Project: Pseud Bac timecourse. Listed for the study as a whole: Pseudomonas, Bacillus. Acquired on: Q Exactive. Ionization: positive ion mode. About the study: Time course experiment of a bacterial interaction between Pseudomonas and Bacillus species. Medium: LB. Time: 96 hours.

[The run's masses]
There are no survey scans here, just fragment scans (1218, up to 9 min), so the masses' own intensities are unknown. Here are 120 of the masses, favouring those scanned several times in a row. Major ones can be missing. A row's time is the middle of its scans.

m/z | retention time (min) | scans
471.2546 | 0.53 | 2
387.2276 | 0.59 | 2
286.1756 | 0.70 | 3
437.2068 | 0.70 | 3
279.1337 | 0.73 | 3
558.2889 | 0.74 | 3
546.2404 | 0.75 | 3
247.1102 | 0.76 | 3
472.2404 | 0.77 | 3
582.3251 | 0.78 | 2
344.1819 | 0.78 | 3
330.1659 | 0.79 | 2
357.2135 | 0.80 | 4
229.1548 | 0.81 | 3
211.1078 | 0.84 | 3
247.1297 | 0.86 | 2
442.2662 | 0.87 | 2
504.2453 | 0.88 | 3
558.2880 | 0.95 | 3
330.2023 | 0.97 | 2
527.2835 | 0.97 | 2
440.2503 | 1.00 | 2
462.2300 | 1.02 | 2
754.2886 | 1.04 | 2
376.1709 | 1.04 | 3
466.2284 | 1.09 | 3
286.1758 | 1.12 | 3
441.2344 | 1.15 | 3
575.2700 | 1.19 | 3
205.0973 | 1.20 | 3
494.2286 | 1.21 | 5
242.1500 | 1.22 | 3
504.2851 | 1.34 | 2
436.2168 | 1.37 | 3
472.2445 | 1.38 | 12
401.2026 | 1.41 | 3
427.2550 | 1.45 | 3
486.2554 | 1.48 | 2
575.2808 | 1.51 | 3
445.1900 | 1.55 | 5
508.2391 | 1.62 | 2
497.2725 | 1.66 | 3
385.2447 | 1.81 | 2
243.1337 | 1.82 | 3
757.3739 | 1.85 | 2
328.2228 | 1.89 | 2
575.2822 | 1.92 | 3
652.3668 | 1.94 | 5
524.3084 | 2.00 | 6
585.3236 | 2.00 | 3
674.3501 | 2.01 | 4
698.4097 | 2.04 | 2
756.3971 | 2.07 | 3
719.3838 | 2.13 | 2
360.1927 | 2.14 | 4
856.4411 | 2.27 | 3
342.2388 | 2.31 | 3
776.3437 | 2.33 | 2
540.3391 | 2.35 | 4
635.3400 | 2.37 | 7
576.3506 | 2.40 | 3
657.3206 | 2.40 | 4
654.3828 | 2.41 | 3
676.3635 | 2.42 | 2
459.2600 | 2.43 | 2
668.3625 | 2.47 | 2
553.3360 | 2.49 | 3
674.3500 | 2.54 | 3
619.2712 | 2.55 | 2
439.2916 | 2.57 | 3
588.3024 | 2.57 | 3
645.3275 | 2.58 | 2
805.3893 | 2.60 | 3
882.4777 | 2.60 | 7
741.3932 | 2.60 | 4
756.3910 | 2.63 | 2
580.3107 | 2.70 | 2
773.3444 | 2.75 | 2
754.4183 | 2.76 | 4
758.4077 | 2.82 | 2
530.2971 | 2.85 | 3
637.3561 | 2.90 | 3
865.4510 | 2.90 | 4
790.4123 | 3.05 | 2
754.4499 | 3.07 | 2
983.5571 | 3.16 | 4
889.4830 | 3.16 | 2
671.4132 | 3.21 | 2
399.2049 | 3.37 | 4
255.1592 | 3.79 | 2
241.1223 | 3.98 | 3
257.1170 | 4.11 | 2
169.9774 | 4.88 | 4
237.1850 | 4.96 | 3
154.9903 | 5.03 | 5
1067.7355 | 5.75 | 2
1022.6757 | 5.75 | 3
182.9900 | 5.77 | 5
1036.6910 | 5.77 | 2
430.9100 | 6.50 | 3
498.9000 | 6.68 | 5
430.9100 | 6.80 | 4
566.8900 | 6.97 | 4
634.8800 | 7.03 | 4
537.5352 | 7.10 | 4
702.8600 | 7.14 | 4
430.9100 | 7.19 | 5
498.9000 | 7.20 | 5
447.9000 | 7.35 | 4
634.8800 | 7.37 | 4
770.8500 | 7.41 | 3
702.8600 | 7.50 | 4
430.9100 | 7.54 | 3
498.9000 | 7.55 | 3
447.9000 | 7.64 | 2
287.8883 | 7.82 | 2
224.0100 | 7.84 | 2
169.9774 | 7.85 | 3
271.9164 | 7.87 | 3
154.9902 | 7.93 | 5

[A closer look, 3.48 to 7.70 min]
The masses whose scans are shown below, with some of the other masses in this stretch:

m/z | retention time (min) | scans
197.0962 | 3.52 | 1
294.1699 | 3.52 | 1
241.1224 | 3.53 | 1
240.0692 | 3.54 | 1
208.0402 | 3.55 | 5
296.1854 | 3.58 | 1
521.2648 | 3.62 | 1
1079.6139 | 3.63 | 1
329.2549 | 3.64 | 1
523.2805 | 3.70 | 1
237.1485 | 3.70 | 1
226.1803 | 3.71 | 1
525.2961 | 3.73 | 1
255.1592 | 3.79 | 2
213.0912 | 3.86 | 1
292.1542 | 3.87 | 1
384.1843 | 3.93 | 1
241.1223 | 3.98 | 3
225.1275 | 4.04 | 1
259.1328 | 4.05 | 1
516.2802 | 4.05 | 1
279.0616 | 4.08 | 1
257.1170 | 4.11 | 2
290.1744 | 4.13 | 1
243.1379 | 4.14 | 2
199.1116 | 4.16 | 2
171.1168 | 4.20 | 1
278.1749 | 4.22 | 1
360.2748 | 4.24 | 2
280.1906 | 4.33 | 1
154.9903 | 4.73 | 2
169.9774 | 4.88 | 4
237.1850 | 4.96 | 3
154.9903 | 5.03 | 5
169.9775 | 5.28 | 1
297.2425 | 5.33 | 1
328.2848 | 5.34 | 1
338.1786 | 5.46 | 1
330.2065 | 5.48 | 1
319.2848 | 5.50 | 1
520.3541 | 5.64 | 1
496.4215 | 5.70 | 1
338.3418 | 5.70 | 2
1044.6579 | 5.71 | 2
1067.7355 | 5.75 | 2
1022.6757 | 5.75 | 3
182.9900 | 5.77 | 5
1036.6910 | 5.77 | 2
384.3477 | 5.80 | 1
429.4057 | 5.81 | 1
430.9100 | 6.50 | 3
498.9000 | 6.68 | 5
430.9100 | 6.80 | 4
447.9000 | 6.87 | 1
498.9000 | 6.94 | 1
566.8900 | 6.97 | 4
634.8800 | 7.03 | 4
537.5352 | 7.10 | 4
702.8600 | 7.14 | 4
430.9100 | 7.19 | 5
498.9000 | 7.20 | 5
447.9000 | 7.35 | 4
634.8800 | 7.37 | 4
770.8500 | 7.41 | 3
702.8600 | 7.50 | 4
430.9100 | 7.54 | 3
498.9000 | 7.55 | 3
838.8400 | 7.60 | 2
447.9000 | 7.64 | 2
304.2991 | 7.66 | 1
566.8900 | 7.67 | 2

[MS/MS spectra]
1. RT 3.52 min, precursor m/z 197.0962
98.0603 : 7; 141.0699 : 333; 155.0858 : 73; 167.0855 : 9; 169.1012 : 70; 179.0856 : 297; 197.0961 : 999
The ion is C14H13O+. (p = 1.00).
Annotated peaks:
- 141.0699 = C11H9+ loss of C3H4O
- 155.0858 = C12H11+ loss of C2H2O
- 169.1012 = C13H13+ loss of CO
- 179.0856 = C14H11+ loss of H2O
- 197.0961 = C14H13O+ precursor

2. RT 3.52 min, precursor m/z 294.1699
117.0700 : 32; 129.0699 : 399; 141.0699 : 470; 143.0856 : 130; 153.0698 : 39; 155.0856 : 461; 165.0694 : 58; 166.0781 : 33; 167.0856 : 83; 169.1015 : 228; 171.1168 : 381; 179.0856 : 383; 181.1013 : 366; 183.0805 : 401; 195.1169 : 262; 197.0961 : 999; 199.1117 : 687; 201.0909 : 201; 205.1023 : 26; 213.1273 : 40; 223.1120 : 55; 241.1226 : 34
Ion C16H24NO4+, likely [M+NH4]+ of C16H20O4; structure open. (p = 0.92).
Annotated peaks:
- 129.0699 = C10H9+
- 141.0699 = C11H9+
- 143.0856 = C11H11+
- 155.0856 = C12H11+
- 165.0694 = C13H9+
- 167.0856 = C13H11+
- 169.1015 = C13H13+
- 171.1168 = C13H15+
- 179.0856 = C14H11+
- 181.1013 = C14H13+
- 183.0805 = C13H11O+
- 195.1169 = C15H15+
- 197.0961 = C14H13O+
- 199.1117 = C14H15O+
- 201.0909 = C13H13O2+
- 223.1120 = C16H15O+

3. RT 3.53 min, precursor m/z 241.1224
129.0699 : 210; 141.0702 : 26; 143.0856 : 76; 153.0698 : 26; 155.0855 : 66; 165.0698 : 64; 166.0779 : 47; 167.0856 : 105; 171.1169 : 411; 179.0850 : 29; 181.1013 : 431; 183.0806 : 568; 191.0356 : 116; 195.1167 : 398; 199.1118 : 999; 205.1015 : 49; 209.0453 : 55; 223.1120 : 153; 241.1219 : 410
Elutes with scan 2, and together they fit one molecule, C16H20O4, as [M+NH4]+ there and [M+H-2H2O]+ here. That would make the ion C16H17O2+.
Annotated peaks:
- 129.0699 = C10H9+
- 143.0856 = C11H11+ loss of C5H6O2
- 155.0855 = C12H11+ loss of C4H6O2
- 165.0698 = C13H9+ loss of C3H8O2
- 167.0856 = C13H11+ loss of C3H6O2
- 171.1169 = C13H15+ loss of C3H2O2
- 181.1013 = C14H13+ loss of C2H4O2
- 183.0806 = C13H11O+ loss of C3H6O
- 195.1167 = C15H15+ loss of CH2O2
- 199.1118 = C14H15O+ loss of C2H2O
- 205.1015 = C16H13+ loss of 2 H2O
- 223.1120 = C16H15O+ loss of H2O
- 241.1219 = C16H17O2+ precursor

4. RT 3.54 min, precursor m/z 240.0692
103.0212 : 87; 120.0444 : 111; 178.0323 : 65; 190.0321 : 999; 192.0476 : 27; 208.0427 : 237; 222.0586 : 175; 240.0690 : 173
Ion C11H14NO3S+, likely [M+H]+ of C11H13NO3S; structure open. (p = 0.97).
Annotated peaks:
- 103.0212 = C4H7OS+
- 120.0444 = C7H6NO+
- 178.0323 = C9H8NOS+ loss of C2H6O2
- 190.0321 = C10H8NOS+
- 208.0427 = C10H10NO2S+ loss of CH4O
- 222.0586 = C11H12NO2S+ loss of H2O
- 240.0690 = C11H14NO3S+ precursor
Possible structures for C11H13NO3S [M+H]+ (probability):
- COC(O)C1CSC(c2ccccc2O)=N1 (in silico) (0.09)
- COCC1(O)CSC(c2ccccc2O)=N1 (in silico) (0.04)
- COC1(CO)CSC(c2ccccc2O)=N1 (in silico) (0.03)
- COC1SC(c2ccccc2O)=NC1CO (in silico) (0.03)
- something else (0.81)

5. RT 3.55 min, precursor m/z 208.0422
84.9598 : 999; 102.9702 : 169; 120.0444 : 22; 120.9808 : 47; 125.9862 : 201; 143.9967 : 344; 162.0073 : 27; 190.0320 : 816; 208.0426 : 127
The ion is C10H10NO2S+. May be an in-source fragment. Much of the strong signal is not assigned to this ion.

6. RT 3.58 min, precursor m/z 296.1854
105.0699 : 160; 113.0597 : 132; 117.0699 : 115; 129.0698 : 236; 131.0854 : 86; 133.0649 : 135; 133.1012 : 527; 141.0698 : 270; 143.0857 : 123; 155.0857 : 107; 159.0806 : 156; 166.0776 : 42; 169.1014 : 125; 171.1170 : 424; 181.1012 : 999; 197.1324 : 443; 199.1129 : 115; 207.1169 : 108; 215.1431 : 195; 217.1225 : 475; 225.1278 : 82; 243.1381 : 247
Ion C16H26NO4+, likely [M+NH4]+ of C16H22O4; structure open. (p = 0.81).
Annotated peaks:
- 105.0699 = C8H9+
- 113.0597 = C6H9O2+
- 117.0699 = C9H9+
- 129.0698 = C10H9+
- 131.0854 = C10H11+
- 133.0649 = C9H9O+
- 133.1012 = C10H13+
- 141.0698 = C11H9+
- 143.0857 = C11H11+
- 155.0857 = C12H11+
- 159.0806 = C11H11O+
- 169.1014 = C13H13+
- 171.1170 = C13H15+
- 181.1012 = C14H13+
- 197.1324 = C15H17+
- 207.1169 = C16H15+
- 215.1431 = C15H19O+
- 217.1225 = C14H17O2+
- 225.1278 = C16H17O+
- 243.1381 = C16H19O2+ loss of 2 H2O + NH3

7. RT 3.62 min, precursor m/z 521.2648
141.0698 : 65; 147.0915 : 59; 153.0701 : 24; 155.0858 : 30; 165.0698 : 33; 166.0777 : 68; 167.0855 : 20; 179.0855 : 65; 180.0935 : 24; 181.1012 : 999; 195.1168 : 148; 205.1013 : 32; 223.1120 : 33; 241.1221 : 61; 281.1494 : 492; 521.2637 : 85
Ranked ion formulas (unconfirmed): C30H37N2O6+ 0.57. Assuming C30H37N2O6+: assigned product ions: 281.1494 C14H21N2O4+, 241.1221 C16H17O2+, 195.1168 C15H15+, 181.1012 C14H13+, 179.0855 C14H11+, 147.0915 C9H11N2+, 141.0698 C11H9+.

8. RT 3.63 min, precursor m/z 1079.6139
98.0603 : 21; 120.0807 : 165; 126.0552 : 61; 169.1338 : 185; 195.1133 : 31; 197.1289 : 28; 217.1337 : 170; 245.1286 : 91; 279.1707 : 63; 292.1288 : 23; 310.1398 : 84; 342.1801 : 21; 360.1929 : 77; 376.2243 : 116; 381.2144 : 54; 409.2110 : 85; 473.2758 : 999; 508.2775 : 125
Small ions: 169.1338 C9H17N2O+, 126.0552 C6H8NO2+, 120.0807 C8H10N+.

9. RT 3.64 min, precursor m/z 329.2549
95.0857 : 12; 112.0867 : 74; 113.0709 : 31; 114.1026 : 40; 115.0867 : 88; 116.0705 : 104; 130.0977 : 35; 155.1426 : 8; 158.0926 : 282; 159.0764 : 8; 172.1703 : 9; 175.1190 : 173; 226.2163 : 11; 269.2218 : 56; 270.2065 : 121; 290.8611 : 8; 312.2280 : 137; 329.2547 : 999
C16H32N4O3, seen as [M+H]+. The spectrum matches C10:0 N-Acyl Arginine, CCCCCCCCCC(=O)NC(CCCN=C(N)N)C(=O)O (MSI level 2).
Annotated peaks:
- 95.0857 = C7H11+
- 112.0867 = C5H10N3+
- 113.0709 = C5H9N2O+
- 114.1026 = C5H12N3+
- 115.0867 = C5H11N2O+
- 116.0705 = C5H10NO2+
- 130.0977 = C5H12N3O+
- 155.1426 = C10H19O+ (piece *C(=O)CCCCCCCCC)
- 158.0926 = C6H12N3O2+ (piece *C(CCCN=C(N)N)C(=O)O)
- 172.1703 = C10H22NO+ (piece *NC(=O)CCCCCCCCC)
- 175.1190 = C6H15N4O2+ (piece *NC(CCCN=C(N)N)C(=O)O)
- 226.2163 = C14H28NO+
- 269.2218 = C15H29N2O2+ loss of CH4N2O
- 270.2065 = C15H28NO3+ (piece *CCCC(NC(=O)CCCCCCCCC)C(=O)O)
- 312.2280 = C16H30N3O3+ loss of NH3
- 329.2547 = C16H33N4O3+ precursor

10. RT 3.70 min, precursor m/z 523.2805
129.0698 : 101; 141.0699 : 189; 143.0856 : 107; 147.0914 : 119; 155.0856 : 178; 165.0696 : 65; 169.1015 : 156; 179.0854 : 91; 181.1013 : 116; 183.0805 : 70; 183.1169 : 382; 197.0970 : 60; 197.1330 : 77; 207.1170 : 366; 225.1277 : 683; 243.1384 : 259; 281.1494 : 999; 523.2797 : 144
Ranked ion formulas (unconfirmed): C30H39N2O6+ 0.51. Assuming C30H39N2O6+: assigned ions: 281.1494 C14H21N2O4+, 243.1384 C16H19O2+, 225.1277 C16H17O+, 207.1170 C16H15+, 197.1330 C15H17+, 197.0970 C14H13O+, 183.1169 C14H15+, 183.0805 C13H11O+, 181.1013 C14H13+, 179.0854 C14H11+, 169.1015 C13H13+, 165.0696 C13H9+, 155.0856 C12H11+, 147.0914 C9H11N2+, 143.0856 C11H11+, 141.0699 C11H9+, 129.0698 C10H9+.

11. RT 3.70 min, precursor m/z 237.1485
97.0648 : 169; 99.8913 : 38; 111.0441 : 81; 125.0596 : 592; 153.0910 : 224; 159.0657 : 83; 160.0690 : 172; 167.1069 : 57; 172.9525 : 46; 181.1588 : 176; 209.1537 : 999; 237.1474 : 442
The ion is C14H21O3+. (p = 1.00).
Annotated peaks:
- 97.0648 = C6H9O+
- 111.0441 = C6H7O2+
- 125.0596 = C7H9O2+
- 153.0910 = C9H13O2+ loss of C5H8O
- 167.1069 = C10H15O2+ loss of C4H6O
- 181.1588 = C12H21O+ loss of C2O2
- 209.1537 = C13H21O2+ loss of CO
- 237.1474 = C14H21O3+ precursor

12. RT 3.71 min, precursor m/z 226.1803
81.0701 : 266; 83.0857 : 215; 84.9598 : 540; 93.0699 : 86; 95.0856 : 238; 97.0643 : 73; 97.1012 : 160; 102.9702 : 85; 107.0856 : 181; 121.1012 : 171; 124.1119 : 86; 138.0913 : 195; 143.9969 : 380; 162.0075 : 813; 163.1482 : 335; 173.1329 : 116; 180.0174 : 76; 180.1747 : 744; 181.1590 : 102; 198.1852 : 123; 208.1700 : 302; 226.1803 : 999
Ion formula probably C13H24NO2+. (p = 0.80).
Annotated peaks:
- 81.0701 = C6H9+
- 83.0857 = C6H11+
- 93.0699 = C7H9+
- 95.0856 = C7H11+
- 97.0643 = C6H9O+
- 97.1012 = C7H13+
- 107.0856 = C8H11+
- 121.1012 = C9H13+
- 124.1119 = C8H14N+
- 138.0913 = C8H12NO+ loss of C5H12O
- 163.1482 = C12H19+ loss of CH5NO2
- 173.1329 = C13H17+ loss of 2 H2O + NH3
- 180.1747 = C12H22N+ loss of CH2O2
- 181.1590 = C12H21O+ loss of CH3NO
- 198.1852 = C12H24NO+ loss of CO
- 208.1700 = C13H22NO+ loss of H2O
- 226.1803 = C13H24NO2+ precursor

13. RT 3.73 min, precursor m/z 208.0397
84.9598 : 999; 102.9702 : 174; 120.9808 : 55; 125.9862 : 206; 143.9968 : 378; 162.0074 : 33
Reads as calcium adduct ion (CaC7H10N3O2+). (p = 0.80)

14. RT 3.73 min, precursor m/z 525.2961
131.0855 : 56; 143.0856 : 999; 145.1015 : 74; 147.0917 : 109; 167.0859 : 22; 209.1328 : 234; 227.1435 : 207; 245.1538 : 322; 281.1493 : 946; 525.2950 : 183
Ion formula probably C30H41N2O6+. (p = 0.65).
Annotated peaks:
- 131.0855 = C10H11+
- 143.0856 = C11H11+
- 145.1015 = C11H13+
- 147.0917 = C9H11N2+
- 209.1328 = C16H17+
- 227.1435 = C16H19O+
- 245.1538 = C16H21O2+
- 281.1493 = C14H21N2O4+
- 525.2950 = C30H41N2O6+ precursor

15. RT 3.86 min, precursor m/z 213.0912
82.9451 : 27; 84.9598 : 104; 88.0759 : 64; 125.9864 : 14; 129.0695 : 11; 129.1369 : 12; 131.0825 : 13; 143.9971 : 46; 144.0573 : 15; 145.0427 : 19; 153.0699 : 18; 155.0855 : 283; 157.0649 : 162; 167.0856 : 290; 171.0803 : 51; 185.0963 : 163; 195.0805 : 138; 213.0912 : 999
The ion is C14H13O2+. (p = 1.00).
Annotated peaks:
- 153.0699 = C12H9+ loss of C2H4O2
- 155.0855 = C12H11+ loss of C2H2O2
- 157.0649 = C11H9O+ loss of C3H4O
- 167.0856 = C13H11+ loss of CH2O2
- 171.0803 = C12H11O+ loss of C2H2O
- 185.0963 = C13H13O+ loss of CO
- 195.0805 = C14H11O+ loss of H2O
- 213.0912 = C14H13O2+ precursor

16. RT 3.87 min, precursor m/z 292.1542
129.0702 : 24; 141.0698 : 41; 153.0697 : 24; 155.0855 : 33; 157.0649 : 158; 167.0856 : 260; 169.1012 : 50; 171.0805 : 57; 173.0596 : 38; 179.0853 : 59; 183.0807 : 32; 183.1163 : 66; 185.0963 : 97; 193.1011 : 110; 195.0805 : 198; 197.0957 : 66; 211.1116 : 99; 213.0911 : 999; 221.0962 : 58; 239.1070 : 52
Ion C16H22NO4+, likely [M+NH4]+ of C16H18O4; structure open. (p = 0.93).
Annotated peaks:
- 141.0698 = C11H9+
- 157.0649 = C11H9O+
- 167.0856 = C13H11+
- 169.1012 = C13H13+
- 171.0805 = C12H11O+
- 179.0853 = C14H11+
- 183.1163 = C14H15+
- 185.0963 = C13H13O+
- 193.1011 = C15H13+
- 195.0805 = C14H11O+
- 197.0957 = C14H13O+
- 211.1116 = C15H15O+
- 213.0911 = C14H13O2+
- 221.0962 = C16H13O+
- 239.1070 = C16H15O2+ loss of 2 H2O + NH3

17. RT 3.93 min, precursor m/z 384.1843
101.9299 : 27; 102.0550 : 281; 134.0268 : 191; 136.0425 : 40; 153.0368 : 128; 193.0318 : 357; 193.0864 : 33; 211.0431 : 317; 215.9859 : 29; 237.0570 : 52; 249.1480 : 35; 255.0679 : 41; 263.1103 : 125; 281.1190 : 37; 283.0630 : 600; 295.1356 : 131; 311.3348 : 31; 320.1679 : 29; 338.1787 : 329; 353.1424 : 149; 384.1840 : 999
Ion formula probably C19H30NO5S+. (p = 0.65).
Annotated peaks:
- 102.0550 = C4H8NO2+
- 134.0268 = C4H8NO2S+
- 136.0425 = C4H10NO2S+
- 153.0368 = C8H9OS+
- 193.0318 = C10H9O2S+
- 193.0864 = C11H13O3+
- 211.0431 = C10H11O3S+
- 237.0570 = C12H13O3S+
- 249.1480 = C15H21O3+
- 255.0679 = C12H15O4S+
- 263.1103 = C15H19O2S+
- 283.0630 = C13H15O5S+
- 295.1356 = C16H23O3S+ loss of C3H7NO2
- 320.1679 = C18H26NO2S+ loss of CH2O2 + H2O
- 338.1787 = C18H28NO3S+ loss of CH2O2
- 353.1424 = C18H25O5S+ loss of CH5N
- 384.1840 = C19H30NO5S+ precursor

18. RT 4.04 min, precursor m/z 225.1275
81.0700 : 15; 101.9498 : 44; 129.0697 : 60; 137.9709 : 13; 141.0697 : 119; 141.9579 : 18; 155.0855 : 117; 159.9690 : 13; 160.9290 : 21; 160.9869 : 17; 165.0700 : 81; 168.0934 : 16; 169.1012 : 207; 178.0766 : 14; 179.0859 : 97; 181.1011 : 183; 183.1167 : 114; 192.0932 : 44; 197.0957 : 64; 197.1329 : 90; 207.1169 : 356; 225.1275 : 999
The ion is C16H17O+. (p = 0.99).
Annotated peaks:
- 81.0700 = C6H9+
- 129.0697 = C10H9+ loss of C6H8O
- 141.0697 = C11H9+ loss of C5H8O
- 155.0855 = C12H11+ loss of C4H6O
- 165.0700 = C13H9+ loss of C3H8O
- 169.1012 = C13H13+ loss of C3H4O
- 179.0859 = C14H11+ loss of C2H6O
- 181.1011 = C14H13+ loss of C2H4O
- 183.1167 = C14H15+ loss of C2H2O
- 192.0932 = C15H12+•
- 197.0957 = C14H13O+ loss of C2H4
- 197.1329 = C15H17+ loss of CO
- 207.1169 = C16H15+ loss of H2O
- 225.1275 = C16H17O+ precursor

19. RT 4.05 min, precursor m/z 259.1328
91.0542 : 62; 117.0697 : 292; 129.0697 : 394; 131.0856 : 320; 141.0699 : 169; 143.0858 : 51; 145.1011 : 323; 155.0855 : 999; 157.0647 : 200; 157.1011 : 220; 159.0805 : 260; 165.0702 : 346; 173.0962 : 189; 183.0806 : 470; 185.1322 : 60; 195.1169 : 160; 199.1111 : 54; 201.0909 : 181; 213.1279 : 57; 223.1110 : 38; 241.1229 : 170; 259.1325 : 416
The ion is C16H19O3+. (p = 1.00).
Annotated peaks:
- 91.0542 = C7H7+
- 117.0697 = C9H9+
- 129.0697 = C10H9+
- 131.0856 = C10H11+
- 141.0699 = C11H9+
- 143.0858 = C11H11+
- 145.1011 = C11H13+
- 155.0855 = C12H11+
- 157.0647 = C11H9O+
- 157.1011 = C12H13+
- 159.0805 = C11H11O+
- 165.0702 = C13H9+
- 173.0962 = C12H13O+ loss of C4H6O2
- 183.0806 = C13H11O+ loss of C3H8O2
- 185.1322 = C14H17+ loss of C2H2O3
- 195.1169 = C15H15+ loss of CH2O2 + H2O
- 199.1111 = C14H15O+ loss of C2H4O2
- 201.0909 = C13H13O2+ loss of C3H6O
- 213.1279 = C15H17O+ loss of CH2O2
- 241.1229 = C16H17O2+ loss of H2O
- 259.1325 = C16H19O3+ precursor

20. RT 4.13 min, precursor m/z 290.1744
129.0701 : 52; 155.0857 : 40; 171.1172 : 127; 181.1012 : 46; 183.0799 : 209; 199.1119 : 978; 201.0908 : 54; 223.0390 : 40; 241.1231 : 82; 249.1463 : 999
Neutral losses: C3H9NO2 to 199.1119. Small ions: 171.1172 C13H15+, 129.0701 C10H9+.

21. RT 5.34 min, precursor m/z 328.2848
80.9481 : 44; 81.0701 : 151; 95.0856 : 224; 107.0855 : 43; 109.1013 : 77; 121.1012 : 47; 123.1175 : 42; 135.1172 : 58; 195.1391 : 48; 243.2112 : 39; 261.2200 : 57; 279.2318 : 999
Ion formula probably C19H38NO3+. The call may need more than this one scan. (p = 0.64).
Annotated peaks:
- 81.0701 = C6H9+
- 95.0856 = C7H11+
- 107.0855 = C8H11+
- 109.1013 = C8H13+
- 121.1012 = C9H13+
- 123.1175 = C9H15+
- 135.1172 = C10H15+
- 279.2318 = C18H31O2+

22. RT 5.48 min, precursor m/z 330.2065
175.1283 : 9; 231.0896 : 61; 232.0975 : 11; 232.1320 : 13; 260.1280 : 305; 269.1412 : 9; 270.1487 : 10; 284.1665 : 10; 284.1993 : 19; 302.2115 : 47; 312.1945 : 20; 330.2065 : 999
The ion is C20H28NO3+. (p = 1.00).
Annotated peaks:
- 231.0896 = C13H13NO3+•
- 260.1280 = C15H18NO3+ loss of C5H10
- 302.2115 = C19H28NO2+ loss of CO
- 312.1945 = C20H26NO2+ loss of H2O
- 330.2065 = C20H28NO3+ precursor

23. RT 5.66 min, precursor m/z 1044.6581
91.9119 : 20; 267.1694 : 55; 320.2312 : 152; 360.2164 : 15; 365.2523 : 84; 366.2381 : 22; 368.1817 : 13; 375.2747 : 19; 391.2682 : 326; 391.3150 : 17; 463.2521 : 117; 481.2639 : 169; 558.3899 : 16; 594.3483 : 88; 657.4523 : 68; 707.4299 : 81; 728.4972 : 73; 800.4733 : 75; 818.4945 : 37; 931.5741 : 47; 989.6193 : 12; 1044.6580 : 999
[M+Na]+, C52H91N7O13, CC(C)CCCCCCCCC1CC(=O)NC(CCC(=O)O)C(=O)NC(CC(C)C)C(=O)NC(CC(C)C)C(=O)NC(C(C)C)C(=O)NC(CC(=O)O)C(=O)NC(CC(C)C)C(=O)NC(CC(C)C)C(=O)O1, Surfactin B [level 2] Branching and double-bond position are not determined by this spectrum. Belongs to Organic acids and derivatives / Peptidomimetics.
Annotated peaks:
- 320.2312 = C16H31N3NaO2+
- 1044.6580 = C52H91N7NaO13+ precursor

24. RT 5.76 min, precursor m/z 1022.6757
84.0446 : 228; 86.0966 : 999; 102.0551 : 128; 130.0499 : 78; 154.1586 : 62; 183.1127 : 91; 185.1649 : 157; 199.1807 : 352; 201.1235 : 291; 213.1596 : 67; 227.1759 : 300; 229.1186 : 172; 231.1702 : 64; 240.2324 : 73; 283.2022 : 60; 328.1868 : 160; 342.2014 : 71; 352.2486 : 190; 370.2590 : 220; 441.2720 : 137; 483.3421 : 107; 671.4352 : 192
Comes out with scan 23, and the two masses fit one molecule, C52H91N7O13, as [M+Na]+ there and [M+H]+ here. So this ion is probably C52H92N7O13+.
Annotated peaks:
- 84.0446 = C4H6NO+
- 86.0966 = C5H12N+
- 102.0551 = C4H8NO2+
- 130.0499 = C5H8NO3+
- 154.1586 = C10H20N+
- 183.1127 = C9H15N2O2+
- 185.1649 = C10H21N2O+
- 199.1807 = C11H23N2O+
- 201.1235 = C9H17N2O3+
- 213.1596 = C11H21N2O2+
- 227.1759 = C12H23N2O2+
- 231.1702 = C11H23N2O3+
- 240.2324 = C15H30NO+
- 283.2022 = C15H27N2O3+
- 342.2014 = C16H28N3O5+
- 441.2720 = C21H37N4O6+
Possible structures for C52H91N7O13 [M+H]+ (probability):
- CC(C)CCCCCCCCCC1CC(=O)NC(CCC(=O)O)C(=O)NC(CC(C)C)C(=O)NC(CC(C)C)C(=O)NC(C(C)C)C(=O)NC(CC(=O)O)C(=O)NC(CC(C)C)C(=O)NC(C(C)C)C(=O)O1 (0.44)
- CCC(C)CCCCCCCCC1CC(=O)NC(CCC(=O)O)C(=O)NC(CC(C)C)C(=O)NC(CC(C)C)C(=O)NC(C(C)C)C(=O)NC(CC(=O)O)C(=O)NC(CC(C)C)C(=O)NC(C(C)C)C(=O)O1 (0.12)
- CCCCCCCCCCCCCC1OC(=O)C(CC(C)C)NC(=O)C(CC(C)C)NC(=O)C(CC(=O)O)NC(=O)C(C(C)C)NC(=O)C(CC(C)C)NC(=O)C(C(C)C)NC(=O)C(CCC(=O)O)NC1=O (0.04)
- something else (0.40)

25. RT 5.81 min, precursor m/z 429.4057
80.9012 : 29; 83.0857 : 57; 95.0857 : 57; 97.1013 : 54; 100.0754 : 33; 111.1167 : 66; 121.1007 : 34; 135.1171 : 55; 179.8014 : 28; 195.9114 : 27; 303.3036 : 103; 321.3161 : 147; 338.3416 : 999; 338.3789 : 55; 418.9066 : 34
The ion is C25H53N2O3+. (p = 0.97).
Annotated peaks:
- 83.0857 = C6H11+
- 95.0857 = C7H11+
- 97.1013 = C7H13+
- 111.1167 = C8H15+
- 135.1171 = C10H15+
- 303.3036 = C22H39+
- 321.3161 = C22H41O+
- 338.3416 = C22H44NO+ loss of C3H9NO2
- 338.3789 = C23H48N+ loss of C2H5NO3

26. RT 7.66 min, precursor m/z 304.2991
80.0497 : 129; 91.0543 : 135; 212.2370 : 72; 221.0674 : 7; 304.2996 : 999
The ion is C21H38N+. (p = 1.00). Likely class: Benzene and substituted derivatives.
Annotated peaks:
- 80.0497 = C5H6N+
- 91.0543 = C7H7+
- 212.2370 = C14H30N+ loss of C7H8
- 304.2996 = C21H38N+ precursor

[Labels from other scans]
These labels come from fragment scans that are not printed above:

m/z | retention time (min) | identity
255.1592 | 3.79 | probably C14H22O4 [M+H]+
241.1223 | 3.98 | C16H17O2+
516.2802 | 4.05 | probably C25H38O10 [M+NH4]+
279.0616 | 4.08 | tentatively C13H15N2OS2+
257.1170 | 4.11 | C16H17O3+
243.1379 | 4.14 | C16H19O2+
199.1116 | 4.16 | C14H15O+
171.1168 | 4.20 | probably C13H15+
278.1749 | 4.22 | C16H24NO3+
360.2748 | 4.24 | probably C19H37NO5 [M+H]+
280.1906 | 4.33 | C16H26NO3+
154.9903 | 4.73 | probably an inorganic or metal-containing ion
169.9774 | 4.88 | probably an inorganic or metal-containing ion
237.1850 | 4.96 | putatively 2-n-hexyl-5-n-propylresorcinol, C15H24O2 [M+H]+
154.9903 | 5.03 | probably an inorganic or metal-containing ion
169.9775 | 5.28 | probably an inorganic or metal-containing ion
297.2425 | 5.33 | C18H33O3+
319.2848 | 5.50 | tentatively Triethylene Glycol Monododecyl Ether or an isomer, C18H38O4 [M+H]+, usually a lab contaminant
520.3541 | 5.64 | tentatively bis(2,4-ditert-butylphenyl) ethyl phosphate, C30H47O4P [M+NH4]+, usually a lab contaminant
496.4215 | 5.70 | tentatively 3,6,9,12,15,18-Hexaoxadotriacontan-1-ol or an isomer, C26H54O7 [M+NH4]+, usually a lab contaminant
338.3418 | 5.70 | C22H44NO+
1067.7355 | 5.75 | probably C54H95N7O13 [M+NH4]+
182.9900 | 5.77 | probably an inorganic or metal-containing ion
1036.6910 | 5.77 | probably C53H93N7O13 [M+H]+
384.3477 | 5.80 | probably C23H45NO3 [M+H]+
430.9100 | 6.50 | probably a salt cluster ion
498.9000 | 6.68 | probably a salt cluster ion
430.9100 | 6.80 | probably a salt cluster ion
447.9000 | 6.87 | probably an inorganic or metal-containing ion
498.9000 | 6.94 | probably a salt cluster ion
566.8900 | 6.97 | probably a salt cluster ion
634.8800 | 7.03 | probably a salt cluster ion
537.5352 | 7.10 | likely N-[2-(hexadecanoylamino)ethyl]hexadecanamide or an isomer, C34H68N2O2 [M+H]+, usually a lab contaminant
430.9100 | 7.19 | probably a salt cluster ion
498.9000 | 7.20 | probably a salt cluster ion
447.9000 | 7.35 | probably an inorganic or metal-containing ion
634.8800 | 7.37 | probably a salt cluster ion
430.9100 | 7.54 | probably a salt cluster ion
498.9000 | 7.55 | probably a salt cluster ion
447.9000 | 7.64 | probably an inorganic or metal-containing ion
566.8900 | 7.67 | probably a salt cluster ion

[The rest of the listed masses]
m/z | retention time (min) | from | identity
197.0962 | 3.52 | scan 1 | C14H13O+
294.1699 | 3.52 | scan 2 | probably C16H20O4 [M+NH4]+
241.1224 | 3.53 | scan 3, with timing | probably [M+H-2H2O]+ of the molecule that gives 294.1699 (C16H20O4)
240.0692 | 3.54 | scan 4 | probably C11H13NO3S [M+H]+
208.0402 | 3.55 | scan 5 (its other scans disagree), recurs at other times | probably C10H10NO2S+ (the spectrum may be mixed) (perhaps background, or a peak's tail)
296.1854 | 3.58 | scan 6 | probably C16H22O4 [M+NH4]+
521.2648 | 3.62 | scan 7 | unassigned
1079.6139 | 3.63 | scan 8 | unassigned
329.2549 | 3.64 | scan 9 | putatively C10:0 N-Acyl Arginine, C16H32N4O3 [M+H]+
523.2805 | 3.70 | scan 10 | unassigned
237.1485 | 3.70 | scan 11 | C14H21O3+
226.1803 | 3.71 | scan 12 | tentatively C13H24NO2+
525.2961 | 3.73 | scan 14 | tentatively C30H41N2O6+
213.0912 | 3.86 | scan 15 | C14H13O2+
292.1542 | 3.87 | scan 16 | probably C16H18O4 [M+NH4]+
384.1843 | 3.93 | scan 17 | tentatively C19H30NO5S+
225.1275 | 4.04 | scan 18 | C16H17O+
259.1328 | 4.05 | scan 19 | C16H19O3+
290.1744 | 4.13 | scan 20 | unassigned
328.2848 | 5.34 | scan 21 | tentatively C19H38NO3+
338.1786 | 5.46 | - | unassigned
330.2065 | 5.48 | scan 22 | C20H28NO3+
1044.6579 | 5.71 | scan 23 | putatively Surfactin B or an isomer, C52H91N7O13 [M+Na]+
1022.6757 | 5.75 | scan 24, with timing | probably [M+H]+ of the molecule that gives 1044.6579 (putatively Surfactin B or an isomer)
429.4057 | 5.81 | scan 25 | C25H53N2O3+
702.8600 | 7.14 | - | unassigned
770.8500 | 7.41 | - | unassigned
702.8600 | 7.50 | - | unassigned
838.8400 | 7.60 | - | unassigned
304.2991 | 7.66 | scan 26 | C21H38N+

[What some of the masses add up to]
- At 3.52 min, 2 masses probably come from one molecule, C16H20O4: 294.1699 [M+NH4]+ and 241.1224 [M+H-2H2O]+.
- At 5.71 min, 2 masses probably come from one molecule, putatively Surfactin B or an isomer (C52H91N7O13): 1044.6579 [M+Na]+ and 1022.6757 [M+H]+.